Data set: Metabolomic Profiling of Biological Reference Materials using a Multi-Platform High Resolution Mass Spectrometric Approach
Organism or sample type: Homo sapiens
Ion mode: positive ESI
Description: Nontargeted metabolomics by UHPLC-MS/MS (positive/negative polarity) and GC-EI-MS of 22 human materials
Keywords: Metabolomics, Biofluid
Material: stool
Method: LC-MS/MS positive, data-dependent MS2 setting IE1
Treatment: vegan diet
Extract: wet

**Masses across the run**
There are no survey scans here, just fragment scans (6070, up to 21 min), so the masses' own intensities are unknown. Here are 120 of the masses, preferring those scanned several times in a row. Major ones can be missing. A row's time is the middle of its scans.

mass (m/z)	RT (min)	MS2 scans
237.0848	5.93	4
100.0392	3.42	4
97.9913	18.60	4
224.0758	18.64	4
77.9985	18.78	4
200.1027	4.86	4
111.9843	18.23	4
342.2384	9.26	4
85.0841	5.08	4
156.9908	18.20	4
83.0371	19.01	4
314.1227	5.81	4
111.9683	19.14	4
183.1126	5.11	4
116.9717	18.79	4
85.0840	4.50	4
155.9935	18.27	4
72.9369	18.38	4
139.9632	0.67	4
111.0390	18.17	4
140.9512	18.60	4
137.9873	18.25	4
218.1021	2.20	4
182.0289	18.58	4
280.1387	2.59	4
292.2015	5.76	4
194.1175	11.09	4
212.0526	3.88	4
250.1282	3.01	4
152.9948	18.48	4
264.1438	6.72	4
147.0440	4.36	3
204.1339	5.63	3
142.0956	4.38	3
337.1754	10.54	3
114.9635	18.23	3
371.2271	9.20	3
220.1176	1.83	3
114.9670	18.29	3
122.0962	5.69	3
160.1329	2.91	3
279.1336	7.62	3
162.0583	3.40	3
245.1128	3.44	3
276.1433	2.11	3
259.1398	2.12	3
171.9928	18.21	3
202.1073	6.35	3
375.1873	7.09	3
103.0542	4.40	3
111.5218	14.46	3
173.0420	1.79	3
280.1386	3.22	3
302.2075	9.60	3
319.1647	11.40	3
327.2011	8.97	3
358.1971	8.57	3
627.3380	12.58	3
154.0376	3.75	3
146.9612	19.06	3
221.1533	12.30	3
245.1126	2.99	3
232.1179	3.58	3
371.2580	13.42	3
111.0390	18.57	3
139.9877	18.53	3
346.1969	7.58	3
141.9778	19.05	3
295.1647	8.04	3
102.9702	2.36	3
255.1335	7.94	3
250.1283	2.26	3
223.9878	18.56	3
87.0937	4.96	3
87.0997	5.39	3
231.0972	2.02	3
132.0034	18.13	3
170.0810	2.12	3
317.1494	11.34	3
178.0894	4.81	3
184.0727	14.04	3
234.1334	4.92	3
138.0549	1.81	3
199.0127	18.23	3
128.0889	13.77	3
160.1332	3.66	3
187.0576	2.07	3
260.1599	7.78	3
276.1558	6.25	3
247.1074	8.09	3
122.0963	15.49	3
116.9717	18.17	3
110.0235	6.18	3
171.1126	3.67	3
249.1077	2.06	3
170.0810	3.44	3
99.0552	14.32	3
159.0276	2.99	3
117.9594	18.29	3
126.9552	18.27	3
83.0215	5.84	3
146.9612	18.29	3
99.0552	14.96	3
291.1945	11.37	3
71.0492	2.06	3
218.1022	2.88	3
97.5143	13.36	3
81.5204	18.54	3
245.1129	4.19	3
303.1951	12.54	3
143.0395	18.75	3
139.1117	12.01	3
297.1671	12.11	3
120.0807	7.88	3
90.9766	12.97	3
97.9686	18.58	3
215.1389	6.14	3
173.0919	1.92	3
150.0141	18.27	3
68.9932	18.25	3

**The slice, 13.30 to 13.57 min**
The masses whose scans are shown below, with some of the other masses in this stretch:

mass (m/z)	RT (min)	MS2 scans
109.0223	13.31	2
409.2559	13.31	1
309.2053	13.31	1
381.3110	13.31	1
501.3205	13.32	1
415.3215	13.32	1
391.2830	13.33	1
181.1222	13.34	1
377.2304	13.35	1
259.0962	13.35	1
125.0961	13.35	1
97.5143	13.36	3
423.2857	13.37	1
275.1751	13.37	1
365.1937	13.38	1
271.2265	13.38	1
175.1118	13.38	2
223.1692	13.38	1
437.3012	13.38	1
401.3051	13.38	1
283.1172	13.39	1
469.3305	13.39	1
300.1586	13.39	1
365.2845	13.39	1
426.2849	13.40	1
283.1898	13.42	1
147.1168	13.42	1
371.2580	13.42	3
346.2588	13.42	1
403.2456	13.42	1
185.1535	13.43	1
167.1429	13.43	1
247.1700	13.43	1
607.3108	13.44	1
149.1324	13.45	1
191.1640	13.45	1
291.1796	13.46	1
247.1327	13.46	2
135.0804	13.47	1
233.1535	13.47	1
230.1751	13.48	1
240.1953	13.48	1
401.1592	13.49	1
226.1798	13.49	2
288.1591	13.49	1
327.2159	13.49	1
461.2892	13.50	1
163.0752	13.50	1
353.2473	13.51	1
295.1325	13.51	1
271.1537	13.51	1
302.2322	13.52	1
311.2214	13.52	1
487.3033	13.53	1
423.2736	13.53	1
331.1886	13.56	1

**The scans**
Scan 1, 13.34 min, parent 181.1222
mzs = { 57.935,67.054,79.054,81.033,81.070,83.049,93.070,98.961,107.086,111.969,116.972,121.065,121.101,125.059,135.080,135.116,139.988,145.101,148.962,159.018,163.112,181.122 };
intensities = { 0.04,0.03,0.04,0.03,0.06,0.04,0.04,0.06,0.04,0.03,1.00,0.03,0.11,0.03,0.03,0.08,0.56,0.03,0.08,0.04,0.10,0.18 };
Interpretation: [M+H]+ of C11H16O2, probably Dihydroactinidiolide, CC1(C)CCCC2(C)OC(=O)C=C12. Some main peaks are unassigned, so the spectrum may be mixed.

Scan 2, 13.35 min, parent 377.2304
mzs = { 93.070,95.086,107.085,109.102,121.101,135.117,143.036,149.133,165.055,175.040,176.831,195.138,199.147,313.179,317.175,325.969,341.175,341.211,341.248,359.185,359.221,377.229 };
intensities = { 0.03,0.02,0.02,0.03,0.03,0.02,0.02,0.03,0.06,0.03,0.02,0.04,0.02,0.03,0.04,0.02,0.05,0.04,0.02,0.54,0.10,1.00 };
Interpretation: Tentative composition C20H34NaO5+. This scan alone may not settle the call.

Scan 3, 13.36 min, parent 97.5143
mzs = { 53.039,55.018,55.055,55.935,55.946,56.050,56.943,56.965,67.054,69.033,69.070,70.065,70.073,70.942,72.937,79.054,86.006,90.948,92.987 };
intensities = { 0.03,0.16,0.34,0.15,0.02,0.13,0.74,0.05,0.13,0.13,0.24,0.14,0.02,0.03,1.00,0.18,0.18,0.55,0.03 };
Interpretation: Unknown.

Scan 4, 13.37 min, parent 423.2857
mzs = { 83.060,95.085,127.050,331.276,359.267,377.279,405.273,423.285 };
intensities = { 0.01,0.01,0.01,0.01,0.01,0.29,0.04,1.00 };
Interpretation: Composition C26H40NaO3+; not identified further. Another ion of the same compound would help confirm this.

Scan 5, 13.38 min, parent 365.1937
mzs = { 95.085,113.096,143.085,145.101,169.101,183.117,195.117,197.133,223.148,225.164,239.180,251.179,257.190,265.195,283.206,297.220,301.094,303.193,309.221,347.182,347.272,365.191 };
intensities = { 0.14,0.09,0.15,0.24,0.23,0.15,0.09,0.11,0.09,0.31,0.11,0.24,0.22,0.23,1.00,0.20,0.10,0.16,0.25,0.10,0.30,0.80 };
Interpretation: Tentative composition C18H30NaO6+. This scan alone may not settle the call.

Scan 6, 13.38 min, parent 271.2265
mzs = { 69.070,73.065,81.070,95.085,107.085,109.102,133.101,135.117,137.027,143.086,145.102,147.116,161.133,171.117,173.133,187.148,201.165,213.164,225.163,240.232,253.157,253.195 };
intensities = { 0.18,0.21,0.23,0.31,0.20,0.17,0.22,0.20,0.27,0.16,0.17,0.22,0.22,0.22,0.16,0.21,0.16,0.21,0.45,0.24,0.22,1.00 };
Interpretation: Tentative composition C16H31O3+.

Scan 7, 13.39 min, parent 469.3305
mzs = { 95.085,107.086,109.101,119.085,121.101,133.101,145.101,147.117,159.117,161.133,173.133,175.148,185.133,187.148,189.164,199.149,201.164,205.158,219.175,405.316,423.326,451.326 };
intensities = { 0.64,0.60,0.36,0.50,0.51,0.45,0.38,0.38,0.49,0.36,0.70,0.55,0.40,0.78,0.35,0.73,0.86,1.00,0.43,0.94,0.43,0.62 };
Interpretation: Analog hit: Asiatic Acid | CC1CCC2(C(=O)O)CCC3(C)C(=CCC4C5(C)CC(O)C(O)C(C)(CO)C5CCC43C)C2C1C | [M+H-H2O]+ | delta -2.0157 | -H2. (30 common, 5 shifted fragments) That gives C30H45O4+. The link is tentative.
Peaks: 95.085 C7H11+; 107.086 C8H11+; 109.101 C8H13+; 119.085 C9H11+; 121.101 C9H13+; 133.101 C10H13+; 145.101 C11H13+; 147.117 C11H15+; 159.117 C12H15+; 161.133 C12H17+; 173.133 C13H17+; 175.148 C13H19+; 185.133 C14H17+; 187.148 C14H19+; 189.164 C14H21+; 199.149 C15H19+; 201.164 C15H21+; 205.158 C14H21O+; 219.175 C15H23O+; 405.316 C29H41O+ (CH2O2 + H2O lost); 423.326 C29H43O2+ (CH2O2 lost)

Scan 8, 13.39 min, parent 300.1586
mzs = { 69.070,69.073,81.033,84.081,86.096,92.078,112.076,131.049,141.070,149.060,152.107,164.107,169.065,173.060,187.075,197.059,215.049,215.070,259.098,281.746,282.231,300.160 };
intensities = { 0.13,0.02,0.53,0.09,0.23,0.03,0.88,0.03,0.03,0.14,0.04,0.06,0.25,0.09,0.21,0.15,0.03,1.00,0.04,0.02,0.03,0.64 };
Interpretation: [M+H]+ of C18H21NO3; best candidate, uncertain: O=C(C=CC=CC=Cc1ccc(O)c(O)c1)N1CCCCC1. Confidence 0.53.
Possible structures for C18H21NO3 [M+H]+ (probability): O=C(C=CC=CC=Cc1ccc(O)c(O)c1)N1CCCCC1 0.53; other 0.47
Peaks: 69.070 C5H9+; 81.033 C5H5O+; 84.081 C5H10N+; 86.096 C5H12N+; 112.076 C6H10NO+; 149.060 C9H9O2+; 164.107 C10H14NO+; 169.065 C12H9O+; 173.060 C11H9O2+; 187.075 C12H11O2+; 197.059 C13H9O2+; 215.070 C13H11O3+ (C5H11N lost); 300.160 C18H22NO3+ precursor

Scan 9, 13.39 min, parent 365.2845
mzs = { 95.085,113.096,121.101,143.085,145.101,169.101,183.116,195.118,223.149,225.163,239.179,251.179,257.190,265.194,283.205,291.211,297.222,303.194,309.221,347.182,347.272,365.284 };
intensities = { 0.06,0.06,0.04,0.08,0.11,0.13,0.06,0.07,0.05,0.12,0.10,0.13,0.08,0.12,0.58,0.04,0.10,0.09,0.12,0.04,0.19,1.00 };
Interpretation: Composition C26H37O+; not identified further. Confidence 0.99.
Peaks: 95.085 C7H11+; 113.096 C7H13O+; 121.101 C9H13+; 143.085 C11H11+; 145.101 C11H13+; 169.101 C13H13+; 183.116 C14H15+; 195.118 C15H15+; 223.149 C17H19+; 225.163 C17H21+; 239.179 C18H23+; 251.179 C19H23+; 257.190 C18H25O+; 265.194 C20H25+; 283.205 C20H27O+ (C6H10 lost); 291.211 C22H27+ (C4H10O lost); 297.222 C21H29O+ (C5H8 lost); 309.221 C22H29O+ (C4H8 lost); 347.272 C26H35+ (H2O lost); 365.284 C26H37O+ precursor

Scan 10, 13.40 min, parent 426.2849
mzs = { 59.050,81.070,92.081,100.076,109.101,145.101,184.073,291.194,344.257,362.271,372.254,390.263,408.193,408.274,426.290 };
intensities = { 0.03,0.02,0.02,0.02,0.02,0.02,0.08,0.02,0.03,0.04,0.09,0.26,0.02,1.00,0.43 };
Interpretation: Tentative composition C23H40NO6+. Confidence 0.78.
Peaks: 372.254 C23H34NO3+ (3 H2O lost); 390.263 C23H36NO4+ (2 H2O lost); 408.274 C23H38NO5+ (H2O lost)

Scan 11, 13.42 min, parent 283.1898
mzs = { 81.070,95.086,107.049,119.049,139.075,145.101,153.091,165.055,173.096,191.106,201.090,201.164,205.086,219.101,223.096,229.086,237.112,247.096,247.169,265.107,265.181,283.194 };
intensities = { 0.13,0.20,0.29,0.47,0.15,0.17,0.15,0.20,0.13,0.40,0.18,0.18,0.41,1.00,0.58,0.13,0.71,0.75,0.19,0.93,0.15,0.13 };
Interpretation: Composition C16H27O4+; not identified further. Another ion of the same compound would help confirm this. Some main peaks are unassigned, so the spectrum may be mixed.

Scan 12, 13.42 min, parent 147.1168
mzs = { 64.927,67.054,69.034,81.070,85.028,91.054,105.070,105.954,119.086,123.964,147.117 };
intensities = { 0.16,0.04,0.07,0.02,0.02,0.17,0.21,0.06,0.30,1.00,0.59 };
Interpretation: Tentative composition C11H15+.

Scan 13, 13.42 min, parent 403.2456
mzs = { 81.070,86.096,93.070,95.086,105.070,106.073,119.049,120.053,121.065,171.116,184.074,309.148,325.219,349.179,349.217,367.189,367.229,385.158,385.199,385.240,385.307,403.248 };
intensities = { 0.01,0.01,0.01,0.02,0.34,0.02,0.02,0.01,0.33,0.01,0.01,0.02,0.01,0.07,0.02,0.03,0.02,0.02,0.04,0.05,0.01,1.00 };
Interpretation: By mass alone: 121.065 C8H9O+, 105.070 C8H9+, 95.086 C7H11+.

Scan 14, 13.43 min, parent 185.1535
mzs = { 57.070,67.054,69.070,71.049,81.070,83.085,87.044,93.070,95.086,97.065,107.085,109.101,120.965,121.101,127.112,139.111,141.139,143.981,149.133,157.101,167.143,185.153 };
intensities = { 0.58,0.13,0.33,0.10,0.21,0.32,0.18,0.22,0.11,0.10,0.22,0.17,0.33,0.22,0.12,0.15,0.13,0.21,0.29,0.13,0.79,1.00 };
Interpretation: C11H21O2+; most likely C11H20O2 as [M+H]+. No structure assigned. Confidence 0.84.
Peaks: 57.070 C4H9+; 67.054 C5H7+; 69.070 C5H9+; 71.049 C4H7O+; 81.070 C6H9+; 83.085 C6H11+; 87.044 C4H7O2+ (C7H14 lost); 93.070 C7H9+; 95.086 C7H11+ (C4H10O2 lost); 97.065 C6H9O+ (C5H12O lost); 107.085 C8H11+; 109.101 C8H13+ (C3H8O2 lost); 121.101 C9H13+; 127.112 C8H15O+ (C3H6O lost); 139.111 C9H15O+ (C2H6O lost); 149.133 C11H17+ (2 H2O lost); 167.143 C11H19O+ (H2O lost); 185.153 C11H21O2+ precursor

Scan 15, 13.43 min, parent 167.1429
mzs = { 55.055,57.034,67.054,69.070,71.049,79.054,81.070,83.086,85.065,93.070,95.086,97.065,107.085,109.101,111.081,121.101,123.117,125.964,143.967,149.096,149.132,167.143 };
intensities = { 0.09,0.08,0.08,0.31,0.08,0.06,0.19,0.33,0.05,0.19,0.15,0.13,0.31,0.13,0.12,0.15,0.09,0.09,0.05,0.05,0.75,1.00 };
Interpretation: Elutes with scan 14, and the two masses fit one molecule, C11H20O2, as [M+H]+ there and [M+H-H2O]+ here. That would make the ion C11H19O+.
Peaks: 55.055 C4H7+; 57.034 C3H5O+; 67.054 C5H7+; 69.070 C5H9+ (C6H10O lost); 71.049 C4H7O+ (C7H12 lost); 79.054 C6H7+ (C5H12O lost); 81.070 C6H9+ (C5H10O lost); 83.086 C6H11+ (C5H8O lost); 85.065 C5H9O+ (C6H10 lost); 93.070 C7H9+ (C4H10O lost); 95.086 C7H11+ (C4H8O lost); 97.065 C6H9O+ (C5H10 lost); 107.085 C8H11+ (C3H8O lost); 109.101 C8H13+ (C3H6O lost); 111.081 C7H11O+ (C4H8 lost); 121.101 C9H13+ (C2H6O lost); 123.117 C9H15+ (C2H4O lost); 149.132 C11H17+ (H2O lost); 167.143 C11H19O+ precursor

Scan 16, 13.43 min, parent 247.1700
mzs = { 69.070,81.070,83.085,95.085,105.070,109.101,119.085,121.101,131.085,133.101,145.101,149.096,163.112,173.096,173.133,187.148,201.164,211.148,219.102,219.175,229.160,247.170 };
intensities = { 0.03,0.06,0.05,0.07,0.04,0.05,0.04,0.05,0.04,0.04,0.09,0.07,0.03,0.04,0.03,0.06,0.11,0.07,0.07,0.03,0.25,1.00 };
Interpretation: Composition C16H23O2+; not identified further. Confidence 1.00.
Peaks: 69.070 C5H9+; 81.070 C6H9+; 83.085 C6H11+; 95.085 C7H11+; 105.070 C8H9+; 109.101 C8H13+; 119.085 C9H11+; 121.101 C9H13+; 131.085 C10H11+; 133.101 C10H13+; 145.101 C11H13+; 149.096 C10H13O+ (C6H10O lost); 163.112 C11H15O+ (C5H8O lost); 173.096 C12H13O+ (C4H10O lost); 173.133 C13H17+ (C3H6O2 lost); 187.148 C14H19+ (C2H4O2 lost); 201.164 C15H21+ (CH2O2 lost); 211.148 C16H19+ (2 H2O lost); 219.175 C15H23O+ (CO lost); 247.170 C16H23O2+ precursor

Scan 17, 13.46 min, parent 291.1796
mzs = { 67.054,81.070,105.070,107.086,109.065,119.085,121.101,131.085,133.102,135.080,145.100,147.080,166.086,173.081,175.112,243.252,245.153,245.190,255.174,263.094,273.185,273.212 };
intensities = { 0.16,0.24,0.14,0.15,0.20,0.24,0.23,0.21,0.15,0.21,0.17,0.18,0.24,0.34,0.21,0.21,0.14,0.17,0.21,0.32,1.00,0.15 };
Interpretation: By mass alone: 173.081 C8H13O4+, 135.080 C9H11O+, 133.102 C10H13+, 121.101 C9H13+, 109.065 C7H9O+, 107.086 C8H11+, 105.070 C8H9+, 81.070 C6H9+, 67.054 C5H7+.

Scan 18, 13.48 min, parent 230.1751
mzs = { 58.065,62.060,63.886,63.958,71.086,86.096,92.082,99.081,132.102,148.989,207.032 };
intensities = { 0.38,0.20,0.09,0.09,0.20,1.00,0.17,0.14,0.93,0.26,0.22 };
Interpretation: C12H24NO3+; most likely C12H23NO3 as [M+H]+. No structure assigned. Confidence 0.94. Class: Carboxylic acids and derivatives.
Peaks: 58.065 C3H8N+; 62.060 C2H8NO+; 71.086 C5H11+; 86.096 C5H12N+; 99.081 C6H11O+; 132.102 C6H14NO2+ (C6H10O lost)

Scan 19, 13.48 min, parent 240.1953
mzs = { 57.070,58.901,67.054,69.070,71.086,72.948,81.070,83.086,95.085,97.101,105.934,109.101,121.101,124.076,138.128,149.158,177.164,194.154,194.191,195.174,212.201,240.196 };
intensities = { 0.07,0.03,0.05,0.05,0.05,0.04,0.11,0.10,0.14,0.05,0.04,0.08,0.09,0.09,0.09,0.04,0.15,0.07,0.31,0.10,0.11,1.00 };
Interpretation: Tentative composition C14H26NO2+. Another ion of the same compound would help confirm this. Confidence 0.75.
Peaks: 57.070 C4H9+; 67.054 C5H7+; 69.070 C5H9+; 71.086 C5H11+; 81.070 C6H9+; 83.086 C6H11+; 95.085 C7H11+; 97.101 C7H13+; 109.101 C8H13+; 121.101 C9H13+; 124.076 C7H10NO+; 138.128 C9H16N+; 177.164 C13H21+ (CH5NO2 lost); 194.154 C12H20NO+ (C2H6O lost); 194.191 C13H24N+ (CH2O2 lost); 195.174 C13H23O+ (CH3NO lost); 212.201 C13H26NO+ (CO lost); 240.196 C14H26NO2+ precursor

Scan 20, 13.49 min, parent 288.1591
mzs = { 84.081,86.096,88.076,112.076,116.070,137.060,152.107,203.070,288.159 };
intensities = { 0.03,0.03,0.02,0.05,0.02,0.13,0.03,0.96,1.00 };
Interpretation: Composition C17H22NO3+; not identified further. Confidence 1.00. Class: Phenols.
Peaks: 112.076 C6H10NO+; 137.060 C8H9O2+; 203.070 C12H11O3+ (C5H11N lost); 288.159 C17H22NO3+ precursor

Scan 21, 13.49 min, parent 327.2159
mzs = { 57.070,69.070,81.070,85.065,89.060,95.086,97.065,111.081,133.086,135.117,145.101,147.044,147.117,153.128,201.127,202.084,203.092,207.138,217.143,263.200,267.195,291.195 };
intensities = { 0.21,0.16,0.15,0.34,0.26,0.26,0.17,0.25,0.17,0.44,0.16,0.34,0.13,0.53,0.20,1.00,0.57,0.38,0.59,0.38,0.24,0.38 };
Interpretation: Tentative composition C18H31O5+. Confidence 0.60.
Peaks: 57.070 C4H9+; 69.070 C5H9+; 81.070 C6H9+; 85.065 C5H9O+; 95.086 C7H11+; 97.065 C6H9O+; 111.081 C7H11O+; 135.117 C10H15+; 145.101 C11H13+; 147.044 C9H7O2+; 147.117 C11H15+; 153.128 C10H17O+; 203.092 C9H15O5+; 207.138 C13H19O2+; 217.143 C11H21O4+; 263.200 C17H27O2+ (CH2O2 + H2O lost); 267.195 C16H27O3+ (C2H4O2 lost); 291.195 C18H27O3+ (2 H2O lost)

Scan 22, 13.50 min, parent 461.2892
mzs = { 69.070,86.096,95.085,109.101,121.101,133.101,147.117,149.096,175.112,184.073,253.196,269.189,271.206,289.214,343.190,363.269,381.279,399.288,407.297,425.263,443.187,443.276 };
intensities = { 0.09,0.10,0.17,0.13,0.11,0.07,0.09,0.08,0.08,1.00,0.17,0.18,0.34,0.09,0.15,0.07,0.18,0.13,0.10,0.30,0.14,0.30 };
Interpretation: Formula only (level 4): ion C27H41O6+; adduct uncertain.
Peaks: 69.070 C5H9+; 95.085 C7H11+; 109.101 C8H13+; 121.101 C9H13+; 133.101 C10H13+; 147.117 C11H15+; 149.096 C10H13O+; 175.112 C12H15O+; 253.196 C19H25+; 269.189 C19H25O+; 271.206 C19H27O+; 343.190 C21H27O4+; 363.269 C26H35O+; 381.279 C26H37O2+ (CH4O4 lost); 399.288 C26H39O3+ (CH2O3 lost)

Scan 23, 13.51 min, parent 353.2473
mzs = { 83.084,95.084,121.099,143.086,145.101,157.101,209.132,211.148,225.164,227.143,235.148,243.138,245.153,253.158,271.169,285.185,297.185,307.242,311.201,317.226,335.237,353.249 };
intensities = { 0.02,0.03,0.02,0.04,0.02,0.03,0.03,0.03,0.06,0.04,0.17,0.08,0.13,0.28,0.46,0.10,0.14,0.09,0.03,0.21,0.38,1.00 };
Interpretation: Composition C24H33O2+; not identified further. Confidence 0.99. Class: Steroids and steroid derivatives.
Peaks: 143.086 C11H11+; 145.101 C11H13+; 157.101 C12H13+; 209.132 C16H17+; 211.148 C16H19+; 225.164 C17H21+; 227.143 C16H19O+; 235.148 C18H19+; 243.138 C16H19O2+; 245.153 C16H21O2+; 253.158 C18H21O+; 271.169 C18H23O2+ (C6H10 lost); 285.185 C19H25O2+ (C5H8 lost); 297.185 C20H25O2+ (C4H8 lost); 307.242 C23H31+ (CH2O2 lost); 311.201 C21H27O2+ (C3H6 lost); 317.226 C24H29+ (2 H2O lost); 335.237 C24H31O+ (H2O lost); 353.249 C24H33O2+ precursor

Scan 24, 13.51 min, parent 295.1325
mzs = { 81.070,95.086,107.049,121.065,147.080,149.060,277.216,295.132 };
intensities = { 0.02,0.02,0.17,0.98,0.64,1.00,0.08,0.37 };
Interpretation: Composition C19H19O3+; not identified further. Confidence 0.94.
Peaks: 107.049 C7H7O+; 121.065 C8H9O+; 147.080 C10H11O+; 149.060 C9H9O2+; 295.132 C19H19O3+ precursor

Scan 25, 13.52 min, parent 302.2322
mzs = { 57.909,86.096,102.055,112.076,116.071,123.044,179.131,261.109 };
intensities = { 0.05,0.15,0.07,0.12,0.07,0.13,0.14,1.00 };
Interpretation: By mass alone: 116.071 C5H10NO2+, 112.076 C6H10NO+, 102.055 C4H8NO2+, 86.096 C5H12N+. Possible markers: 86.096 (leucine or isoleucine immonium).

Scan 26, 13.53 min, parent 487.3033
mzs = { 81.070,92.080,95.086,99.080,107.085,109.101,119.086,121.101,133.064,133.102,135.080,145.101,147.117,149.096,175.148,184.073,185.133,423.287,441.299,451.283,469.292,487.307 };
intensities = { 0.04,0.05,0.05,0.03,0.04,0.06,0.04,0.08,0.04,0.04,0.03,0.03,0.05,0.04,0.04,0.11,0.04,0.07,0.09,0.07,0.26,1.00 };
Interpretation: Losses from the precursor: H2O to 469.292, 2 H2O to 451.283, CH2O2 + H2O to 423.287. By mass alone: 149.096 C10H13O+, 147.117 C11H15+, 145.101 C11H13+, 135.080 C9H11O+, 133.102 C10H13+, 121.101 C9H13+, 119.086 C9H11+, 109.101 C8H13+, 107.085 C8H11+, 99.080 C6H11O+, 95.086 C7H11+, 81.070 C6H9+.

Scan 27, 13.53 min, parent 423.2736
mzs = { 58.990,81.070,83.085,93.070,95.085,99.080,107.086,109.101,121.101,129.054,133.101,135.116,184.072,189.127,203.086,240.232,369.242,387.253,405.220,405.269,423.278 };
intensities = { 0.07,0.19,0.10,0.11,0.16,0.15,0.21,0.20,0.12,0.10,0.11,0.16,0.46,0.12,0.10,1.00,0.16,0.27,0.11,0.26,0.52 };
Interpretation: Losses from the precursor: 2 H2O to 387.253, 3 H2O to 369.242. By mass alone: 135.116 C10H15+, 133.101 C10H13+, 129.054 C6H9O3+, 121.101 C9H13+, 109.101 C8H13+, 107.086 C8H11+, 99.080 C6H11O+, 95.085 C7H11+, 93.070 C7H9+, 83.085 C6H11+, 81.070 C6H9+.

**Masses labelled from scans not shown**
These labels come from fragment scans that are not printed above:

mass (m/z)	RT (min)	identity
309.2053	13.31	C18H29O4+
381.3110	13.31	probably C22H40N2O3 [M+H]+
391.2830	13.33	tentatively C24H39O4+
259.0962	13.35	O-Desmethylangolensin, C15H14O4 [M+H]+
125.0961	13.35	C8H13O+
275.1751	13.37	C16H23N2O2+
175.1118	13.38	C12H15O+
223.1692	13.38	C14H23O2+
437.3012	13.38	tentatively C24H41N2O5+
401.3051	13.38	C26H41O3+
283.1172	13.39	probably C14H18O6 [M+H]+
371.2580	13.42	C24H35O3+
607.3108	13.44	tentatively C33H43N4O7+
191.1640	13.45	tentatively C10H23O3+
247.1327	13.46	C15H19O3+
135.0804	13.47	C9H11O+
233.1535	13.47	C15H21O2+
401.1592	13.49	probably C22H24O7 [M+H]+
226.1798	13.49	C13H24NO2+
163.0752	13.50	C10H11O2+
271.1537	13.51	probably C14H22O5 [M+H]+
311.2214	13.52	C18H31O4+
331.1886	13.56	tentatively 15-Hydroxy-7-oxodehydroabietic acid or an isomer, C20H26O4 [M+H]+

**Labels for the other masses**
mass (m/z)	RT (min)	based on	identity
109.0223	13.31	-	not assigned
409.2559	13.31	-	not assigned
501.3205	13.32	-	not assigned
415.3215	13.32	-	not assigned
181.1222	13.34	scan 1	likely Dihydroactinidiolide, C11H16O2 [M+H]+ (the spectrum may be mixed)
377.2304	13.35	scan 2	tentatively C20H34NaO5+
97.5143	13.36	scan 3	not assigned
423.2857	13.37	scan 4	probably C26H40NaO3+
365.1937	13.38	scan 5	tentatively C18H30NaO6+
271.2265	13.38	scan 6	tentatively C16H31O3+
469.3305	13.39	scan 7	C30H45O4+
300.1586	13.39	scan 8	tentatively O=C(C=CC=CC=Cc1ccc(O)c(O)c1)N1CCCCC1, C18H21NO3 [M+H]+
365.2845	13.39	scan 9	C26H37O+
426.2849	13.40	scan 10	tentatively C23H40NO6+
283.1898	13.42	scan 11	probably C16H27O4+ (the spectrum may be mixed)
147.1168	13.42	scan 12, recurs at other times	tentatively C11H15+ (perhaps background, or a peak's tail)
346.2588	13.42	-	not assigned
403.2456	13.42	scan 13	not assigned
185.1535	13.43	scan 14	probably C11H20O2 [M+H]+
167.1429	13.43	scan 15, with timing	probably [M+H-H2O]+ of the molecule that gives 185.1535 (C11H20O2)
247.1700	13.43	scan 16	C16H23O2+
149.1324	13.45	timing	probably [M+H-2H2O]+ of the molecule that gives 185.1535 (C11H20O2)
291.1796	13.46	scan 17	not assigned
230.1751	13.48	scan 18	probably C12H23NO3 [M+H]+
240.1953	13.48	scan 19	tentatively C14H26NO2+
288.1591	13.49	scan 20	C17H22NO3+
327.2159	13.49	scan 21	tentatively C18H31O5+
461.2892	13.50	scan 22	C27H41O6+
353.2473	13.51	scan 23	C24H33O2+
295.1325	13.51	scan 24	C19H19O3+
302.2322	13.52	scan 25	not assigned
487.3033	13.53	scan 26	not assigned
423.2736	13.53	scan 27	not assigned

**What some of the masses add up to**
- At 13.43 min, 3 masses probably come from one molecule, C11H20O2: 185.1535 [M+H]+, 167.1429 [M+H-H2O]+ and 149.1324 [M+H-2H2O]+.